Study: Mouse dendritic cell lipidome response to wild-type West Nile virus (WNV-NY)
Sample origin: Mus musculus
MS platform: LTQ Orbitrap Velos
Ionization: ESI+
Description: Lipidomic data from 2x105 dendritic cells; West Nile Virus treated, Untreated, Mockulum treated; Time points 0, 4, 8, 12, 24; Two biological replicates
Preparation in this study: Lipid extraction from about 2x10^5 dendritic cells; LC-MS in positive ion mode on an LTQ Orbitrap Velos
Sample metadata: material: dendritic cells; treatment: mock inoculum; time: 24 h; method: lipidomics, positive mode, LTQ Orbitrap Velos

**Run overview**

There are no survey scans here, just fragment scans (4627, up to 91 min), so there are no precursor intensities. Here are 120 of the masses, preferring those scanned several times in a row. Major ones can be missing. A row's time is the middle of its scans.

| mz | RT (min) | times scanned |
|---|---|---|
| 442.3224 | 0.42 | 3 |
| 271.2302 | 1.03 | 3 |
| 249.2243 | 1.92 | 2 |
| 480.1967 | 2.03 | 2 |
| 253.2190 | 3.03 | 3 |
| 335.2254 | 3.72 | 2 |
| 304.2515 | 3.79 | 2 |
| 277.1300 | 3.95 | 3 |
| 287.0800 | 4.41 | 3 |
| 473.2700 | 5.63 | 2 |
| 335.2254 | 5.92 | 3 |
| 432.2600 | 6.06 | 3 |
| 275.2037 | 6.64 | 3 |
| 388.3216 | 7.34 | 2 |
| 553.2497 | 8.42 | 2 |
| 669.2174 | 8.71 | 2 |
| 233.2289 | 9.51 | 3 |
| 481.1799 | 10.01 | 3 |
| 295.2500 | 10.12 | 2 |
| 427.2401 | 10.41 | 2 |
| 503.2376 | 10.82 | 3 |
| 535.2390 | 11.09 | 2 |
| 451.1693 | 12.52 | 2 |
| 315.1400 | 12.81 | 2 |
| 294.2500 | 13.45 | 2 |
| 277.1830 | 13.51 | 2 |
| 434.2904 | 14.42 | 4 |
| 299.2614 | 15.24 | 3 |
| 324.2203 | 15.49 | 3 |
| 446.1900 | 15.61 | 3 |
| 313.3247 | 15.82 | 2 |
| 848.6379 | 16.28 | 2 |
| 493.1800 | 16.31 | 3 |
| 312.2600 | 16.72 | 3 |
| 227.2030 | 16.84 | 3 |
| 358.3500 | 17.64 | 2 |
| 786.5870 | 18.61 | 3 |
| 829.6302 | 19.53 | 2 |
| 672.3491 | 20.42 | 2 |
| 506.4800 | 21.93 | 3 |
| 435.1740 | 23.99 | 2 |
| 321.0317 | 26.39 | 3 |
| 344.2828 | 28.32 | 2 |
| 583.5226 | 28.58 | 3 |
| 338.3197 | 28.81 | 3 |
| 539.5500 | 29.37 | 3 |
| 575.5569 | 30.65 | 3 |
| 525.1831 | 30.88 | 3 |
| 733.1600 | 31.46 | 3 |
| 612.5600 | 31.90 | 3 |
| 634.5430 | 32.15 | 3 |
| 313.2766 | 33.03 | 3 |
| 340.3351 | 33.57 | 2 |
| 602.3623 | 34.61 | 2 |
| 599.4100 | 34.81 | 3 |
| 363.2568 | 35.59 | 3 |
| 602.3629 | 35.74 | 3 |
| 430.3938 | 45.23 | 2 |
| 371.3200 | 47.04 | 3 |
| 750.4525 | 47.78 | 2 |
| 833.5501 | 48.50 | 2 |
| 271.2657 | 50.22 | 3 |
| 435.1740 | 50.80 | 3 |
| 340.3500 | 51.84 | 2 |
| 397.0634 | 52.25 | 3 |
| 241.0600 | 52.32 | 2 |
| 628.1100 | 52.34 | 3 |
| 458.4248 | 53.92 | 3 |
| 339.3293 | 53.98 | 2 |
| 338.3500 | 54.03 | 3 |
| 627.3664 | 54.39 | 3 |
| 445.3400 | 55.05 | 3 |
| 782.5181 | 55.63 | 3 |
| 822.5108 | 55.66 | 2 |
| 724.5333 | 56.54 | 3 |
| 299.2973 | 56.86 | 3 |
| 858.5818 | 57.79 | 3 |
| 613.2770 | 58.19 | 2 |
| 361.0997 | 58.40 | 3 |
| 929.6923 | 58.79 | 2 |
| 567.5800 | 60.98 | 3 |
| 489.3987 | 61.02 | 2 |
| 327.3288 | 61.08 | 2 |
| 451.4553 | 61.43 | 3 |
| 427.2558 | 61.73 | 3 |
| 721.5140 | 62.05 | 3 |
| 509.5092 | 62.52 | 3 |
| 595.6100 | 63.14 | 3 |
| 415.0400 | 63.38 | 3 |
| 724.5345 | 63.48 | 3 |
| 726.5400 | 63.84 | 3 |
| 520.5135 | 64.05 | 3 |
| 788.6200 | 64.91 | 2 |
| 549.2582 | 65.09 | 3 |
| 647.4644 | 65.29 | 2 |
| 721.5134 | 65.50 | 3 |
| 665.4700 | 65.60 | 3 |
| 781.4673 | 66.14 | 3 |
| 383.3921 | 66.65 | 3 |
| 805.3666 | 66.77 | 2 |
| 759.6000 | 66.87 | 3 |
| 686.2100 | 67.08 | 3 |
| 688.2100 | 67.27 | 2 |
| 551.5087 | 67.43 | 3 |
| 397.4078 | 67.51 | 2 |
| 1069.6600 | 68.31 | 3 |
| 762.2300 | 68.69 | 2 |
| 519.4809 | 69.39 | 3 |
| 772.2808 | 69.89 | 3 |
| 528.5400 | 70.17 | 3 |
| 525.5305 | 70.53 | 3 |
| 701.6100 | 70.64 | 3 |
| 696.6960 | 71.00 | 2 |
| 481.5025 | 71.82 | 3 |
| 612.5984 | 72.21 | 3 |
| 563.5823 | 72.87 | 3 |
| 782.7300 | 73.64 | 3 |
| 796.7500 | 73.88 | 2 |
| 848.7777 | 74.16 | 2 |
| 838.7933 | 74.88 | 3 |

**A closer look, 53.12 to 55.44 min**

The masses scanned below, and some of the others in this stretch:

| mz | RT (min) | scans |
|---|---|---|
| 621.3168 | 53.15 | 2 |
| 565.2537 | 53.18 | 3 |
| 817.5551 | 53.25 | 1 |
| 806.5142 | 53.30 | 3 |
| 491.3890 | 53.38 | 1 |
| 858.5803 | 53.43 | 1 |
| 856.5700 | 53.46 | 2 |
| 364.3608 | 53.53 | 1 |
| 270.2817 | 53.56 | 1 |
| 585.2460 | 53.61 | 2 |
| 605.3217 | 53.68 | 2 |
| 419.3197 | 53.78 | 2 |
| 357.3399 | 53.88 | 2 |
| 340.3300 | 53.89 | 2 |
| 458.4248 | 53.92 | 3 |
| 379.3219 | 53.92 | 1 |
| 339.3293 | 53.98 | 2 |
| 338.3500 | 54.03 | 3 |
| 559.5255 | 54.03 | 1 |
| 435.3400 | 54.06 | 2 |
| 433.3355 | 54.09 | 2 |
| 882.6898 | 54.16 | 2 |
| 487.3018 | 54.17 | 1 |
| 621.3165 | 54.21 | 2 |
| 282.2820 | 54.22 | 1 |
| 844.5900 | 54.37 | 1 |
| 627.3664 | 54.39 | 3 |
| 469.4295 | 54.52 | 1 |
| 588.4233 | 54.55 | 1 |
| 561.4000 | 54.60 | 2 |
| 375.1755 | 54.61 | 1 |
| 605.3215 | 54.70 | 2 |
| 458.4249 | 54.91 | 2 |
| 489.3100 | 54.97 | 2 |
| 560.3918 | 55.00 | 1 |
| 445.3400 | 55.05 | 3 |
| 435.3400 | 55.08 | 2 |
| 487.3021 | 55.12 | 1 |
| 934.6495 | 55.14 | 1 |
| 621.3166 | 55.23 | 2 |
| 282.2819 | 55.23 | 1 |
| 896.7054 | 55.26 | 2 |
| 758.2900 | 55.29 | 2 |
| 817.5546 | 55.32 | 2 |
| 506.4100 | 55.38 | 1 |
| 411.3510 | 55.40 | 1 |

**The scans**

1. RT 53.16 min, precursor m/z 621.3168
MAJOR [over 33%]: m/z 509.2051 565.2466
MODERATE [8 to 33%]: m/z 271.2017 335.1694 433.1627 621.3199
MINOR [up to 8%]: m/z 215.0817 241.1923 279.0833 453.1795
The ion is C33H51O7P2+. A better scan would help confirm this.

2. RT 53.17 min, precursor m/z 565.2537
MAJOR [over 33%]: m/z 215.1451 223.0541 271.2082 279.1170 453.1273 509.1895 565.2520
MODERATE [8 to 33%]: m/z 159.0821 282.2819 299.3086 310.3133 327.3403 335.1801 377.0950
Best ion formula, uncertain: C29H43O7P2+.
Peak assignments: 159.0821: C11H11O+; 215.1451: C15H19O+; 223.0541: C11H12O3P+; 271.2082: C19H27O+; 279.1170: C15H20O3P+; 335.1801: C19H28O3P+; 377.0950: C15H23O7P2+ (C14H20 lost); 453.1273: C21H27O7P2+ (C8H16 lost); 509.1895: C25H35O7P2+ (C4H8 lost); 565.2520: C29H43O7P2+ precursor

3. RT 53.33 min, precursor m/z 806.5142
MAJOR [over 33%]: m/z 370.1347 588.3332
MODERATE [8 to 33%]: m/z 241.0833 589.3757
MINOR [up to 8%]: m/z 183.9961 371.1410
Best ion formula, uncertain: C48H69N3NaO6+. A better scan would help confirm this.

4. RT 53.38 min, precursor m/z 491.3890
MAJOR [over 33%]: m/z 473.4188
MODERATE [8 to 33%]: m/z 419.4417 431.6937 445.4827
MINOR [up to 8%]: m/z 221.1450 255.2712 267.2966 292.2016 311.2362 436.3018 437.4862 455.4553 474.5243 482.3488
Best ion formula, uncertain: C29H51N2O4+. A better scan would help confirm this. Some main peaks are unassigned, so the spectrum may be mixed.

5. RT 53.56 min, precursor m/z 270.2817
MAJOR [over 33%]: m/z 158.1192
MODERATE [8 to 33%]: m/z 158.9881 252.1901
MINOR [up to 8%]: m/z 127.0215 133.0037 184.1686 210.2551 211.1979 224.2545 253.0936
Best ion formula, uncertain: C17H36NO+. Some main peaks are unassigned, so the spectrum may be mixed.

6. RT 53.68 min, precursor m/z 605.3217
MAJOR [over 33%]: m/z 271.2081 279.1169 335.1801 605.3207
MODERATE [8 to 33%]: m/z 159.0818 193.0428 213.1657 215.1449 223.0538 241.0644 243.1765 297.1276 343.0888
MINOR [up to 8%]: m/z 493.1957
[M+H]+ of C33H50O6P2: Bis (2,4-di-tert-butylphenyl) pentaerythritol diphosphite, CC(C)(C)c1ccc(OP2OCC3(CO2)COP(Oc2ccc(C(C)(C)C)cc2C(C)(C)C)OC3)c(C(C)(C)C)c1, or an isomer much like it. Likely class: Benzene and substituted derivatives.
Possible structures for C33H50O6P2 [M+H]+ (probability): 41% Bis (2,4-di-tert-butylphenyl) pentaerythritol diphosphite, CC(C)(C)c1ccc(OP2OCC3(CO2)COP(Oc2ccc(C(C)(C)C)cc2C(C)(C)C)OC3)c(C(C)(C)C)c1; 59% not listed
Peak assignments: 159.0818: C11H11O+; 213.1657: C16H21+; 215.1449: C15H19O+; 223.0538: C11H12O3P+; 243.1765: C17H23O+; 271.2081: C19H27O+; 279.1169: C15H20O3P+; 335.1801: C19H28O3P+; 343.0888: C15H21O5P2+; 493.1957: C25H35O6P2+ (C8H16 lost); 605.3207: C33H51O6P2+ precursor

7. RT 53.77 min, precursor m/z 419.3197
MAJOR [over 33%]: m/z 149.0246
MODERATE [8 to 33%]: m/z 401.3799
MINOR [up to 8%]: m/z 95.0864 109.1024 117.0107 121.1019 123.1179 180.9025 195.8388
C26H43O4+; most likely C26H42O4 as [M+H]+. No structure assigned.
Possible structures for C26H42O4 [M+H]+ (probability): 26% Diisononyl phthalate, CC(C)CCCCCCOC(=O)c1ccccc1C(=O)OCCCCCCC(C)C; 6% Octyl decyl phthalate, CCCCCCCCCCOC(=O)c1ccccc1C(=O)OCCCCCCCC; 4% 1-O-dodecyl 2-O-(4-methylpentyl) benzene-1,2-dicarboxylate, CCCCCCCCCCCCOC(=O)c1ccccc1C(=O)OCCCC(C)C; 3% Dinonyl phthalate, CCCCCCCCCOC(=O)c1ccccc1C(=O)OCCCCCCCCC; 61% not listed
Peak assignments: 95.0864: C7H11+; 109.1024: C8H13+; 149.0246: C8H5O3+

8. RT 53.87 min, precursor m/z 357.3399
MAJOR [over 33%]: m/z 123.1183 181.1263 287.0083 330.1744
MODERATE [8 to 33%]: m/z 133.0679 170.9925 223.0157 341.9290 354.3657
Best ion formula, uncertain: C22H45O3+. A better scan would help confirm this.

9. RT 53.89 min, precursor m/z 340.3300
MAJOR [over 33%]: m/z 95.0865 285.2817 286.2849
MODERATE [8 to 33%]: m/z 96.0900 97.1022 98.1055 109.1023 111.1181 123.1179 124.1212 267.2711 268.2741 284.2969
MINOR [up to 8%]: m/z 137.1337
Fragments with one fitting formula: 137.1337 C10H17+, 123.1179 C9H15+, 111.1181 C8H15+, 109.1023 C8H13+, 97.1022 C7H13+, 95.0865 C7H11+.

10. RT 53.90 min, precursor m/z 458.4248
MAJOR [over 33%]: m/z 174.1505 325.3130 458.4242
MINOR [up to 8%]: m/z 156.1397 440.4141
C27H56NO4+; most likely C27H55NO4 as [M+H]+. No structure assigned.
Possible structures for C27H55NO4 [M+H]+ (probability): 10% CCCCCCCCCCCCCCCCCC(=O)OC(C)CN(CC(C)O)CC(C)O (in silico); 90% not listed
Peak assignments: 156.1397: C9H18NO+; 174.1505: C9H20NO2+; 325.3130: C21H41O2+ (C6H15NO2 lost); 440.4141: C27H54NO3+ (H2O lost); 458.4242: C27H56NO4+ precursor

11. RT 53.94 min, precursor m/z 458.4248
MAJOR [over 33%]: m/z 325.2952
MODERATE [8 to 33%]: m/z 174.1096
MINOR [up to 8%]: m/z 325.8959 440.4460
Best ion formula, uncertain: C27H56NO4+.

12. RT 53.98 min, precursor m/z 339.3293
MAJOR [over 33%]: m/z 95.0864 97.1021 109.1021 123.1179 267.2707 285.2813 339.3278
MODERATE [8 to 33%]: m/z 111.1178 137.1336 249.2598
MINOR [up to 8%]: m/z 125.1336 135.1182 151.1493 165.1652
The ion is C22H43O2+.
Peak assignments: 95.0864: C7H11+; 97.1021: C7H13+; 109.1021: C8H13+; 111.1178: C8H15+; 123.1179: C9H15+; 125.1336: C9H17+; 135.1182: C10H15+; 137.1336: C10H17+; 151.1493: C11H19+ (C11H24O2 lost); 165.1652: C12H21+ (C10H22O2 lost); 249.2598: C18H33+ (C4H10O2 lost); 267.2707: C18H35O+ (C4H8O lost); 285.2813: C18H37O2+ (C4H6 lost); 339.3278: C22H43O2+ precursor

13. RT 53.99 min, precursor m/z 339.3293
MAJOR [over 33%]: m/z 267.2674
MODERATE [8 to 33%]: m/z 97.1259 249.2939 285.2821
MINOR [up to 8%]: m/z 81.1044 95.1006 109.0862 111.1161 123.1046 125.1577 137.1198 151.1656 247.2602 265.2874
The ion is C22H43O2+. A better scan would help confirm this.

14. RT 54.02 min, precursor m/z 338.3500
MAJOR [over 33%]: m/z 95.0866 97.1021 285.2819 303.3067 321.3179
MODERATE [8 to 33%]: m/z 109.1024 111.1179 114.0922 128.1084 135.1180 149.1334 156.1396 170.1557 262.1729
Fragments with one fitting formula: 135.1180 C10H15+, 128.1084 C7H14NO+, 114.0922 C6H12NO+, 111.1179 C8H15+, 109.1024 C8H13+, 97.1021 C7H13+, 95.0866 C7H11+.

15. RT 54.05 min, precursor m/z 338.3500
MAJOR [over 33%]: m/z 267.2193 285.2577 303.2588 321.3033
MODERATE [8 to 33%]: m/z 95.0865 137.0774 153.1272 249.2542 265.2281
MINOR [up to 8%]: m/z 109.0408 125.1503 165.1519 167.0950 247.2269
Fragments with one fitting formula: 109.0408 C5H5N2O+, 95.0865 C7H11+.

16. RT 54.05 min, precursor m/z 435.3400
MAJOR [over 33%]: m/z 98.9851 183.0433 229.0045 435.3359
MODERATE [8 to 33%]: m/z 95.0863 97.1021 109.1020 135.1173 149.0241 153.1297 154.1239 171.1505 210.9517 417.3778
Fragments with one fitting formula: 171.1505 C9H19N2O+, 154.1239 C9H16NO+, 109.1020 C8H13+, 97.1021 C7H13+, 95.0863 C7H11+.

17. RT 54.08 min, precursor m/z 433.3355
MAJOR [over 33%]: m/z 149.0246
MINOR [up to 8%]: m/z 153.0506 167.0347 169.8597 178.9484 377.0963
C27H45O4+; most likely C27H44O4 as [M+H]+. No structure assigned.
Possible structures for C27H44O4 [M+H]+ (probability): 13% 2-O-decyl 1-O-nonyl benzene-1,2-dicarboxylate, CCCCCCCCCCOC(=O)c1ccccc1C(=O)OCCCCCCCCC; 87% not listed
Peak assignments: 149.0246: C8H5O3+

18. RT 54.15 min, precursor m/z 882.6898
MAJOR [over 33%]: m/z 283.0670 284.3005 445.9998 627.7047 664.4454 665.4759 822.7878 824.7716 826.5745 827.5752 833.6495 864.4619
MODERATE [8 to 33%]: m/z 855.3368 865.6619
Best ion formula, uncertain: C54H92NO8+. This ion alone may not settle the call. Some main peaks are unassigned, so the spectrum may be mixed.

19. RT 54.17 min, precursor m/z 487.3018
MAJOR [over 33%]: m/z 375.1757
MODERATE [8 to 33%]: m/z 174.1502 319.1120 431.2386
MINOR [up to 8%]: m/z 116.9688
C29H44O4P+; most likely C29H43O4P as [M+H]+. No structure assigned.
Possible structures for C29H43O4P [M+H]+ (probability): 32% CC(C)(C)c1cc2c(c(C(C)(C)C)c1)OP(=O)(O)Oc1c(cc(C(C)(C)C)cc1C(C)(C)C)C2; 4% CC(C)(C)c1ccc2c(C(C)(C)C)c1Cc1c(C(C)(C)C)ccc(c1C(C)(C)C)OP(=O)(O)O2; 4% COP1(=O)Oc2c(cc(C(C)(C)C)cc2C(C)(C)C)-c2cc(C(C)(C)C)cc(C(C)(C)C)c2O1; 4% CC(C)(C)c1cc2c(c(C(C)(C)C)c1)Cc1c(cc(C(C)(C)C)cc1C(C)(C)C)OP(=O)(O)O2; 56% not listed
Peak assignments: 319.1120: C17H20O4P+ (C12H24 lost); 375.1757: C21H28O4P+ (C8H16 lost); 431.2386: C25H36O4P+ (C4H8 lost)

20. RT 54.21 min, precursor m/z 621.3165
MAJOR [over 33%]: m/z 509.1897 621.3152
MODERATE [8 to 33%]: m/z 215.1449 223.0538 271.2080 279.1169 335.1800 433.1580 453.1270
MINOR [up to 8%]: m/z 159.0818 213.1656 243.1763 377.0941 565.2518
C33H51O7P2+; most likely C33H50O7P2 as [M+H]+. No structure assigned.
Peak assignments: 159.0818: C11H11O+; 213.1656: C16H21+; 215.1449: C15H19O+; 223.0538: C11H12O3P+; 243.1763: C17H23O+; 271.2080: C19H27O+; 279.1169: C15H20O3P+; 335.1800: C19H28O3P+; 377.0941: C15H23O7P2+; 433.1580: C19H31O7P2+ (C14H20 lost); 453.1270: C21H27O7P2+ (C12H24 lost); 509.1897: C25H35O7P2+ (C8H16 lost); 565.2518: C29H43O7P2+ (C4H8 lost); 621.3152: C33H51O7P2+ precursor

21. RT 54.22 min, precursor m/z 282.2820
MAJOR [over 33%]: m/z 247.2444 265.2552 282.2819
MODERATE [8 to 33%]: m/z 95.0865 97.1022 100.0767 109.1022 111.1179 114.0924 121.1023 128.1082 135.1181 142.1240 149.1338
The ion is C18H36NO+. Likely class: Fatty Acyls.
Peak assignments: 95.0865: C7H11+ (C11H25NO lost); 97.1022: C7H13+ (C11H23NO lost); 100.0767: C5H10NO+ (C13H26 lost); 109.1022: C8H13+ (C10H23NO lost); 111.1179: C8H15+ (C10H21NO lost); 114.0924: C6H12NO+ (C12H24 lost); 121.1023: C9H13+; 128.1082: C7H14NO+ (C11H22 lost); 135.1181: C10H15+; 142.1240: C8H16NO+ (C10H20 lost); 149.1338: C11H17+; 247.2444: C18H31+ (H2O + NH3 lost); 265.2552: C18H33O+ (NH3 lost); 282.2819: C18H36NO+ precursor

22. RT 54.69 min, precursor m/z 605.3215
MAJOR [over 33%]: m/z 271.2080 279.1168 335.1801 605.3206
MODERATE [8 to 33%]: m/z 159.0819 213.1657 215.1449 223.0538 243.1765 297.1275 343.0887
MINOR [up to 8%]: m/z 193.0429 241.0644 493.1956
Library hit: Bis (2,4-di-tert-butylphenyl) pentaerythritol diphosphite; C33H50O6P2; [M+H]+; CC(C)(C)c1ccc(OP2OCC3(CO2)COP(Oc2ccc(C(C)(C)C)cc2C(C)(C)C)OC3)c(C(C)(C)C)c1.
Peak assignments: 159.0819: C11H11O+; 213.1657: C16H21+; 215.1449: C15H19O+; 223.0538: C11H12O3P+; 243.1765: C17H23O+; 271.2080: C19H27O+; 279.1168: C15H20O3P+; 335.1801: C19H28O3P+; 605.3206: C33H51O6P2+ precursor

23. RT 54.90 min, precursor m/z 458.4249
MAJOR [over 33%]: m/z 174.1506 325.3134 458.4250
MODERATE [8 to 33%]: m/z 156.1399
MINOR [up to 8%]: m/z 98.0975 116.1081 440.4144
C27H56NO4+; most likely C27H55NO4 as [M+H]+. No structure assigned.
Possible structures for C27H55NO4 [M+H]+ (probability): 10% CCCCCCCCCCCCCCCCCC(=O)OC(C)CN(CC(C)O)CC(C)O (in silico); 90% not listed
Peak assignments: 156.1399: C9H18NO+; 174.1506: C9H20NO2+; 325.3134: C21H41O2+ (C6H15NO2 lost); 440.4144: C27H54NO3+ (H2O lost); 458.4250: C27H56NO4+ precursor

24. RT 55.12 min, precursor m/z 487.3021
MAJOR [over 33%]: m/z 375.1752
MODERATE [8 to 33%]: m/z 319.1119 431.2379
C29H44O4P+; most likely C29H43O4P as [M+H]+. No structure assigned.
Possible structures for C29H43O4P [M+H]+ (probability): 33% CC(C)(C)c1cc2c(c(C(C)(C)C)c1)OP(=O)(O)Oc1c(cc(C(C)(C)C)cc1C(C)(C)C)C2; 4% CC(C)(C)c1ccc2c(C(C)(C)C)c1Cc1c(C(C)(C)C)ccc(c1C(C)(C)C)OP(=O)(O)O2; 4% COP1(=O)Oc2c(cc(C(C)(C)C)cc2C(C)(C)C)-c2cc(C(C)(C)C)cc(C(C)(C)C)c2O1; 4% CC(C)(C)c1cc2c(c(C(C)(C)C)c1)Cc1c(cc(C(C)(C)C)cc1C(C)(C)C)OP(=O)(O)O2; 55% not listed
Peak assignments: 319.1119: C17H20O4P+ (C12H24 lost); 375.1752: C21H28O4P+ (C8H16 lost); 431.2379: C25H36O4P+ (C4H8 lost)

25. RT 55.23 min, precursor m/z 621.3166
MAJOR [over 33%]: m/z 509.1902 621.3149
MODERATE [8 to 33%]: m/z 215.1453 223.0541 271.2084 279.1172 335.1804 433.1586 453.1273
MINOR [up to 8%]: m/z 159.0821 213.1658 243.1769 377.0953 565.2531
C33H51O7P2+; most likely C33H50O7P2 as [M+H]+. No structure assigned.
Peak assignments: 159.0821: C11H11O+; 213.1658: C16H21+; 215.1453: C15H19O+; 223.0541: C11H12O3P+; 243.1769: C17H23O+; 271.2084: C19H27O+; 279.1172: C15H20O3P+; 335.1804: C19H28O3P+; 377.0953: C15H23O7P2+; 433.1586: C19H31O7P2+ (C14H20 lost); 453.1273: C21H27O7P2+ (C12H24 lost); 509.1902: C25H35O7P2+ (C8H16 lost); 565.2531: C29H43O7P2+ (C4H8 lost); 621.3149: C33H51O7P2+ precursor

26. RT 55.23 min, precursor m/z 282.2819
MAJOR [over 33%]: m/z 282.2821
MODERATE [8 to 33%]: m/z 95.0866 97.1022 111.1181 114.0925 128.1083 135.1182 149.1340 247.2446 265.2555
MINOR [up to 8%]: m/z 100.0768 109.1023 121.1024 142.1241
The ion is C18H36NO+.
Peak assignments: 95.0866: C7H11+ (C11H25NO lost); 97.1022: C7H13+ (C11H23NO lost); 100.0768: C5H10NO+ (C13H26 lost); 109.1023: C8H13+ (C10H23NO lost); 111.1181: C8H15+ (C10H21NO lost); 114.0925: C6H12NO+ (C12H24 lost); 121.1024: C9H13+; 128.1083: C7H14NO+ (C11H22 lost); 135.1182: C10H15+; 142.1241: C8H16NO+ (C10H20 lost); 149.1340: C11H17+; 247.2446: C18H31+ (H2O + NH3 lost); 265.2555: C18H33O+ (NH3 lost); 282.2821: C18H36NO+ precursor

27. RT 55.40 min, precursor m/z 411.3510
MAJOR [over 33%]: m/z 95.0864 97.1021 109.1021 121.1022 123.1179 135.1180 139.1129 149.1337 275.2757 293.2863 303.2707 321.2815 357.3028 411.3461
Best ion formula, uncertain: C25H47O4+.
Peak assignments: 95.0864: C7H11+; 97.1021: C7H13+; 109.1021: C8H13+; 121.1022: C9H13+; 123.1179: C9H15+; 135.1180: C10H15+; 139.1129: C9H15O+; 149.1337: C11H17+; 275.2757: C20H35+ (C5H12O4 lost); 293.2863: C20H37O+ (C5H10O3 lost); 321.2815: C21H37O2+ (C4H10O2 lost); 357.3028: C21H41O4+ (C4H6 lost); 411.3461: C25H47O4+ precursor

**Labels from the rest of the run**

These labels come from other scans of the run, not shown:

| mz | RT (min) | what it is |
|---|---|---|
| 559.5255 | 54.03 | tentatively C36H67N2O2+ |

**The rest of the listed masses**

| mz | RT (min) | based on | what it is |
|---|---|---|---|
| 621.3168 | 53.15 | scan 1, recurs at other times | probably C33H51O7P2+ (perhaps background, or a peak's tail) |
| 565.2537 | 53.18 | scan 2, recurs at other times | tentatively C29H43O7P2+ (perhaps background, or a peak's tail) |
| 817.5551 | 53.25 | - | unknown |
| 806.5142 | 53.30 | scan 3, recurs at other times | tentatively C48H69N3NaO6+ (perhaps background, or a peak's tail) |
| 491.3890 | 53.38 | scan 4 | tentatively C29H51N2O4+ (the spectrum may be mixed) |
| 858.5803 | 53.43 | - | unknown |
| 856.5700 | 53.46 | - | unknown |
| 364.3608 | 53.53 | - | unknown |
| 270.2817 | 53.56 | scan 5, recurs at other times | tentatively C17H36NO+ (the spectrum may be mixed) (perhaps background, or a peak's tail) |
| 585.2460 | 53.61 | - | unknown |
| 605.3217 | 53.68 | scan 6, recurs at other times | Bis (2,4-di-tert-butylphenyl) pentaerythritol diphosphite or an isomer, C33H50O6P2 [M+H]+, usually a lab contaminant (perhaps background, or a peak's tail) |
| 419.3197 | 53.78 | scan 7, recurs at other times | probably C26H42O4 [M+H]+ (perhaps background, or a peak's tail) |
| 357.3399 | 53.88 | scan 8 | tentatively C22H45O3+ |
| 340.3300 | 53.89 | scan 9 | unknown |
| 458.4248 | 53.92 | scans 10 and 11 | probably C27H55NO4 [M+H]+ |
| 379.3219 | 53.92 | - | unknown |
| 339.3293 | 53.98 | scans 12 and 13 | C22H43O2+ |
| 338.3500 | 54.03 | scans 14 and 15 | unknown |
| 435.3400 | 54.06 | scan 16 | unknown |
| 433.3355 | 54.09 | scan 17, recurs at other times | probably C27H44O4 [M+H]+ (perhaps background, or a peak's tail) |
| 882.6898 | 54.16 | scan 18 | tentatively C54H92NO8+ (the spectrum may be mixed) |
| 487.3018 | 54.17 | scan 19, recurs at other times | probably C29H43O4P [M+H]+ (perhaps background, or a peak's tail) |
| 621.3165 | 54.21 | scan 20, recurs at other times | probably C33H50O7P2 [M+H]+ (perhaps background, or a peak's tail) |
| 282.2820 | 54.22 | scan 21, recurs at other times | C18H36NO+ (perhaps background, or a peak's tail) |
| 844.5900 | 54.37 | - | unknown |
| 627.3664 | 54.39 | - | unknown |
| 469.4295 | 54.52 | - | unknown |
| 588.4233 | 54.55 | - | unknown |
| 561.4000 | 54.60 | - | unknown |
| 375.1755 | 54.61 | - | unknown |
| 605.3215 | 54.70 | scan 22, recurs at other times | putatively Bis (2,4-di-tert-butylphenyl) pentaerythritol diphosphite, C33H50O6P2 [M+H]+, usually a lab contaminant (perhaps background, or a peak's tail) |
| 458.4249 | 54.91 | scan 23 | probably C27H55NO4 [M+H]+ |
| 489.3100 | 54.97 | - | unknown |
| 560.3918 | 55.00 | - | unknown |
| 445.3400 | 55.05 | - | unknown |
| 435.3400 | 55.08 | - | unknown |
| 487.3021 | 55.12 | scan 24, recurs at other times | probably C29H43O4P [M+H]+ (perhaps background, or a peak's tail) |
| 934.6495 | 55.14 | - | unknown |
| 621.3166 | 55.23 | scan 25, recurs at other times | probably C33H50O7P2 [M+H]+ (perhaps background, or a peak's tail) |
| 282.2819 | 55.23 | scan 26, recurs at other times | C18H36NO+ (perhaps background, or a peak's tail) |
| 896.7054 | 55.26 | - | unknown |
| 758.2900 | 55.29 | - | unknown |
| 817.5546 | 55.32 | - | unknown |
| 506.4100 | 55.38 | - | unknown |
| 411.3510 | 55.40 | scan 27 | tentatively C25H47O4+ |